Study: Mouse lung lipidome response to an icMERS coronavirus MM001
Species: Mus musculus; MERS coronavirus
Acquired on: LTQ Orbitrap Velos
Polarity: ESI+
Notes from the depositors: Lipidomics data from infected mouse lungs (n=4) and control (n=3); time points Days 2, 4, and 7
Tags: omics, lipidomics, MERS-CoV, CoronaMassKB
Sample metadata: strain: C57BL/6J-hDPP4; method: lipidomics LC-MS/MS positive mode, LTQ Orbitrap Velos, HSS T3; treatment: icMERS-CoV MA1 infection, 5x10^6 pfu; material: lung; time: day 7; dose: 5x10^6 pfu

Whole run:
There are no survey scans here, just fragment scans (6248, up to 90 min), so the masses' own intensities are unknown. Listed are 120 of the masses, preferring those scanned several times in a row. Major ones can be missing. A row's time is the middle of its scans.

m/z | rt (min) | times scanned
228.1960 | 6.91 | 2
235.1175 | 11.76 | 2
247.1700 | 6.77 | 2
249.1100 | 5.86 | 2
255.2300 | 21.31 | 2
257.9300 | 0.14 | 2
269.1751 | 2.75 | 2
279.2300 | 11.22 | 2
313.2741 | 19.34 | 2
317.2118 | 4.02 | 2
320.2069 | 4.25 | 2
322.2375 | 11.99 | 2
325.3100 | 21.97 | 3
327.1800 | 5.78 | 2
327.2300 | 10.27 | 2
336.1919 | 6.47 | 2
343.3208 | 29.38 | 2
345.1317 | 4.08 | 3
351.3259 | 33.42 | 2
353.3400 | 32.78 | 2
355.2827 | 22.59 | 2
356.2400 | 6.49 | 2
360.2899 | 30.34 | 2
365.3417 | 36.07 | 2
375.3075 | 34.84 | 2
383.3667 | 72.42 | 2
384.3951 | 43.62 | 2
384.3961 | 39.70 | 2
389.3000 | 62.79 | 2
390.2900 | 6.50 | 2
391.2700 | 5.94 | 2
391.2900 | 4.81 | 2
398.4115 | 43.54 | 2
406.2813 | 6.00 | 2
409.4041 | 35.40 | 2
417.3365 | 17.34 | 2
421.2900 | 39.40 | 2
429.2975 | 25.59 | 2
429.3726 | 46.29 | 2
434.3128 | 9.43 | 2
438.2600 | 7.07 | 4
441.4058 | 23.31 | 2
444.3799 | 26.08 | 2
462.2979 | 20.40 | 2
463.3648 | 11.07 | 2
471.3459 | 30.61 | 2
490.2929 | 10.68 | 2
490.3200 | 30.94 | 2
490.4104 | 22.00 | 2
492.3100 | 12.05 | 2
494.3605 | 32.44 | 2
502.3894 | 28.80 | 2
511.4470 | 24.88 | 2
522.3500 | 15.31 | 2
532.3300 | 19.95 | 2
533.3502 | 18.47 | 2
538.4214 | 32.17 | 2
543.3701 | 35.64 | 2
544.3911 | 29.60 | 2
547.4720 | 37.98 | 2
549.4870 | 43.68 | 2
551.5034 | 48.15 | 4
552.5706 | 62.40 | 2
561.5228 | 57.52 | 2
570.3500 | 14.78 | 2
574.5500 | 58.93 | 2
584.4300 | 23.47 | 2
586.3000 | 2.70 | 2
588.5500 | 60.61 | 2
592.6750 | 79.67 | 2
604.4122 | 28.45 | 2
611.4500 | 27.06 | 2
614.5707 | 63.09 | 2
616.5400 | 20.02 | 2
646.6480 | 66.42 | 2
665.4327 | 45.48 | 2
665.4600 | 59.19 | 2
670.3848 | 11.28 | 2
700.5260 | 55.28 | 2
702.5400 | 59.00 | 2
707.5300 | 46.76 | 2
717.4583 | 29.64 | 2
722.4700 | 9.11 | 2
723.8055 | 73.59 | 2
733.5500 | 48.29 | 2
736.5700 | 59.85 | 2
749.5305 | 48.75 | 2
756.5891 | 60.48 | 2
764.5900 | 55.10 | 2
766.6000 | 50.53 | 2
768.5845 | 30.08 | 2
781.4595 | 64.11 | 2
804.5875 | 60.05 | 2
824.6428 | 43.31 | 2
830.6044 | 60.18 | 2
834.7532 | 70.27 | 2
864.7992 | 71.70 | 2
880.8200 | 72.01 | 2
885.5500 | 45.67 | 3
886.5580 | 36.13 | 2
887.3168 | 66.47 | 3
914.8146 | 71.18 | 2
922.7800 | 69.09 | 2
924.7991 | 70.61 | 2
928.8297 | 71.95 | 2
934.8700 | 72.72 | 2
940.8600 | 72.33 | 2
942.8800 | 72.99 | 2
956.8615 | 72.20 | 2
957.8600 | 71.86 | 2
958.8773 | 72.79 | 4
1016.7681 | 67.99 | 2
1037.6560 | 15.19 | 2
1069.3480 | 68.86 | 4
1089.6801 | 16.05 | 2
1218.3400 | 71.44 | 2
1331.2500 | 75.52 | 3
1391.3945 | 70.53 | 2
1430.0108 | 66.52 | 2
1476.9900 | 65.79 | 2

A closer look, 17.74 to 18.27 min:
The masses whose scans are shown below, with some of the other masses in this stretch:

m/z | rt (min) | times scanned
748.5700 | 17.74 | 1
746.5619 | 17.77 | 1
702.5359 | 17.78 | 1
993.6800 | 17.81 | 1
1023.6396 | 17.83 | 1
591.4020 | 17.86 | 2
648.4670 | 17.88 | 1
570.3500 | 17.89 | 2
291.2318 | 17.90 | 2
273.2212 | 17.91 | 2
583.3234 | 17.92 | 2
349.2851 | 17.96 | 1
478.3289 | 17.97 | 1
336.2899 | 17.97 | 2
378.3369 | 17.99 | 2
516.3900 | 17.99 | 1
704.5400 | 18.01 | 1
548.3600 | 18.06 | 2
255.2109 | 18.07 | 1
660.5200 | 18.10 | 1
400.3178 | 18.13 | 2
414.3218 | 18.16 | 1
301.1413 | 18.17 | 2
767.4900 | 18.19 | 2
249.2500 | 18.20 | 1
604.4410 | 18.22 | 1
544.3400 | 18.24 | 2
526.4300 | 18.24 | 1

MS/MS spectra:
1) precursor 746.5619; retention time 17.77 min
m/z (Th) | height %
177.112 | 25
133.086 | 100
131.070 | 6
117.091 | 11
[M+NH4]+ of C37H76O13; a weak lead is CCCCCCCCCCCCCOCCOCCOCCOCCOCCOCCOCCOCCOCCOCCOCCOCCO or something close to it. (p = 0.51). Likely class: Organooxygen compounds.
Possible structures for C37H76O13 [M+NH4]+ (probability): CCCCCCCCCCCCCOCCOCCOCCOCCOCCOCCOCCOCCOCCOCCOCCOCCO, p=0.18; CC(C)CCCCCCCCCCOCCOCCOCCOCCOCCOCCOCCOCCOCCOCCOCCOCCO, p=0.06; something else, p=0.76
Assigned peaks: 117.091: C6H13O2+; 131.070: C6H11O3+; 133.086: C6H13O3+; 177.112: C8H17O4+

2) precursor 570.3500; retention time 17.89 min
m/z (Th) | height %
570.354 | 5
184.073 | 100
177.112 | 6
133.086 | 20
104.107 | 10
Probably LPC 22:5, C30H52NO7P, as [M+H]+. (p = 0.88).
Assigned peaks: 104.107: C5H14NO+; 184.073: C5H15NO4P+; 570.354: precursor

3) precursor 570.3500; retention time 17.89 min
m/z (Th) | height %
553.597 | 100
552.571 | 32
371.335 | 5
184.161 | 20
The ion is C30H53NO7P+. This scan alone may not settle the call. Some main peaks are unassigned, so the spectrum may be mixed.

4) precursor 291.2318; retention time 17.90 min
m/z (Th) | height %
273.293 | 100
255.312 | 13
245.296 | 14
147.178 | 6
The ion is C19H31O2+. This scan alone may not settle the call. Some main peaks are unassigned, so the spectrum may be mixed.

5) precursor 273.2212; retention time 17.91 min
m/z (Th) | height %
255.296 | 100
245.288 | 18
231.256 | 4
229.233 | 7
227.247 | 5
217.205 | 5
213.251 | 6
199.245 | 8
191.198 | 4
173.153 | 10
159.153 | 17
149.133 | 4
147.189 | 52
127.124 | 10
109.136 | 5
The ion is C19H29O+. This scan alone may not settle the call. Some main peaks are unassigned, so the spectrum may be mixed.

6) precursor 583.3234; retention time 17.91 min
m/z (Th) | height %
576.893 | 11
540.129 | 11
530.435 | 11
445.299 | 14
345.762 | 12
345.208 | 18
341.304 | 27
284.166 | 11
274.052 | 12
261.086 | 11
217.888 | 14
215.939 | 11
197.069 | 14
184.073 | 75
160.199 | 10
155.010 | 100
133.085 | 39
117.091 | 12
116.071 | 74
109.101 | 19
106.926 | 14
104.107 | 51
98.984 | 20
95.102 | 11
Low-mass fragments fit 116.071 C5H10NO2+, 109.101 C8H13+, 104.107 C5H14NO+. No confident formula. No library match.

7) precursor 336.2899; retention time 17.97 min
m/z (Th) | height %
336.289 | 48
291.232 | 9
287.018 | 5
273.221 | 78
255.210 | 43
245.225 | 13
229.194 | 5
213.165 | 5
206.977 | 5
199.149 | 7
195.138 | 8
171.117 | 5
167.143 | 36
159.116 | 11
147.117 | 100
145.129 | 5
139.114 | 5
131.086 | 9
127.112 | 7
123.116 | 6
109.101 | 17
The ion is C21H38NO2+. (p = 1.00).
Assigned peaks: 109.101: C8H13+; 123.116: C9H15+; 127.112: C8H15O+; 131.086: C10H11+; 147.117: C11H15+; 159.116: C12H15+; 167.143: C11H19O+; 171.117: C13H15+; 195.138: C12H19O2+; 245.225: C18H29+ (C3H9NO2 lost); 255.210: C19H27+; 273.221: C19H29O+; 291.232: C19H31O2+ (C2H7N lost); 336.289: precursor

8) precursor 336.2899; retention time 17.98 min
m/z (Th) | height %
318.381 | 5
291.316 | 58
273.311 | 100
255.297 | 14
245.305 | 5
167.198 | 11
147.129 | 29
Ion formula probably C21H38NO2+. Some main peaks are unassigned, so the spectrum may be mixed.

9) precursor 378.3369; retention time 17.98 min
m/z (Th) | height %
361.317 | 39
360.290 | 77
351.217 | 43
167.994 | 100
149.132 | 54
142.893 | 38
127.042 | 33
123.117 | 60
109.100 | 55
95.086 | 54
The ion is C24H44NO2+.

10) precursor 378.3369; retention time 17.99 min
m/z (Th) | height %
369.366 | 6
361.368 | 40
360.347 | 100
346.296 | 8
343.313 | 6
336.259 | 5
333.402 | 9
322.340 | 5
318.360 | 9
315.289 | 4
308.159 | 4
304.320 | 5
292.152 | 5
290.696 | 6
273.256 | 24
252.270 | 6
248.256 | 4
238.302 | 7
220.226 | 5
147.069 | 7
The ion is C24H44NO2+. This scan alone may not settle the call. Some main peaks are unassigned, so the spectrum may be mixed.

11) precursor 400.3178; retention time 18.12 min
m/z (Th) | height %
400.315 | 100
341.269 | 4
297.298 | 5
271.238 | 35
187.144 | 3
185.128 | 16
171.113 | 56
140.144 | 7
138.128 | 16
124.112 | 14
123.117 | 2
Low-mass fragments fit 140.144 C9H18N+, 138.128 C9H16N+, 124.112 C8H14N+. No confident formula. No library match.

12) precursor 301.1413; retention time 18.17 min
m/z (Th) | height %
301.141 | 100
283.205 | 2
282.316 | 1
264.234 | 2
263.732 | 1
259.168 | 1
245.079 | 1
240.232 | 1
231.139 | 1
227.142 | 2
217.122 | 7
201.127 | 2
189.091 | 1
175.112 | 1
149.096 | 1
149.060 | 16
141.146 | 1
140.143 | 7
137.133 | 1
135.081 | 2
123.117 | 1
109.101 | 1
Ion C16H22NaO4+, likely [M+Na]+ of C16H22O4; structure open. (p = 0.74).
Possible structures for C16H22O4 [M+Na]+ (probability): Dibutyl phthalate, CCCCOC(=O)c1ccccc1C(=O)OCCCC, p=0.09; Dibutyl terephthalate, CCCCOC(=O)c1ccc(C(=O)OCCCC)cc1, p=0.05; something else, p=0.86
Assigned peaks: 109.101: C8H13+; 123.117: C9H15+; 135.081: C9H11O+; 137.133: C10H17+; 149.060: C9H9O2+; 149.096: C10H13O+; 175.112: C12H15O+; 189.091: C12H13O2+; 201.127: C14H17O+; 217.122: C14H17O2+ (C2H5NaO2 lost); 231.139: C15H19O2+ (CH3NaO2 lost); 245.079: C12H14NaO4+ (C4H8 lost); 301.141: precursor

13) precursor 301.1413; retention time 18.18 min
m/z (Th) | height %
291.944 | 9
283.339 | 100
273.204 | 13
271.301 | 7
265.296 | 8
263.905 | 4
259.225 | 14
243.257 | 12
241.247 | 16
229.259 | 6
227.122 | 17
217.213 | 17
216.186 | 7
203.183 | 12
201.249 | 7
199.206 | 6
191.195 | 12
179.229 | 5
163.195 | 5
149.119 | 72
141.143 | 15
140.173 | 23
Ion formula probably C16H22NaO4+. This scan alone may not settle the call.

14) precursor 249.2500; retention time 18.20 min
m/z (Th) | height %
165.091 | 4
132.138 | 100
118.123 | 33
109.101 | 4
No confident formula. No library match.

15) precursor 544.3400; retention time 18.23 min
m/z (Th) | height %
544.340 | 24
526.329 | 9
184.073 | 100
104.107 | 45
Level 3: LPC 20:4 | C28H50NO7P | [M+H]+. The chain is known only by its carbons and double bonds.
Assigned peaks: 104.107: C5H14NO+; 184.073: C5H15NO4P+; 526.329: C28H49NO6P+ (H2O lost); 544.340: precursor

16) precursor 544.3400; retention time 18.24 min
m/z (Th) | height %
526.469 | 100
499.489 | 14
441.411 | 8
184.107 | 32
The ion is C28H51NO7P+. This scan alone may not settle the call. Some main peaks are unassigned, so the spectrum may be mixed.

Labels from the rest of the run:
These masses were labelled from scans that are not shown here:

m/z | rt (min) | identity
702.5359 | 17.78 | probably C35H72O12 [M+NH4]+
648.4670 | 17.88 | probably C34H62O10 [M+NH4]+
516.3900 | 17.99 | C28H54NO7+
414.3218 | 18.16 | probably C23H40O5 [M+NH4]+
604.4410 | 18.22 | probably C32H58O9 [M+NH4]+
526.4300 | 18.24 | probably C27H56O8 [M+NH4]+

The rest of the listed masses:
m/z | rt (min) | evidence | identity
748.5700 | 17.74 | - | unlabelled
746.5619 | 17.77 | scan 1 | tentatively CCCCCCCCCCCCCOCCOCCOCCOCCOCCOCCOCCOCCOCCOCCOCCOCCO or an isomer, C37H76O13 [M+NH4]+, usually a lab contaminant
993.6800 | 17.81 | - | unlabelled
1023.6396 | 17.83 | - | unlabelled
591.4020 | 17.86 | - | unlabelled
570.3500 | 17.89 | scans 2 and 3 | likely LPC 22:5, C30H52NO7P [M+H]+
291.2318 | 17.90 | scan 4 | probably C19H31O2+ (the spectrum may be mixed)
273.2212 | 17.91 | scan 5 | probably C19H29O+ (the spectrum may be mixed)
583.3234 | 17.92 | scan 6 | unlabelled
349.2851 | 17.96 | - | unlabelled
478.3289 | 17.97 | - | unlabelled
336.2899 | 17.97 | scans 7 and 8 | C21H38NO2+
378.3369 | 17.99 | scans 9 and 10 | probably C24H44NO2+
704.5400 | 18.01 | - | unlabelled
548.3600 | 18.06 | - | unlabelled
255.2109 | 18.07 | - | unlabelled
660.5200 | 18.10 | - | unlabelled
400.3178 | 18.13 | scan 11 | unlabelled
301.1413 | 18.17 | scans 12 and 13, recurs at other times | probably C16H22O4 [M+Na]+ (perhaps background, or a peak's tail)
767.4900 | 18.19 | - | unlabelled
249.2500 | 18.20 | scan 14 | unlabelled
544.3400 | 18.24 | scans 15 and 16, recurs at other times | LPC 20:4, C28H50NO7P [M+H]+ (perhaps background, or a peak's tail)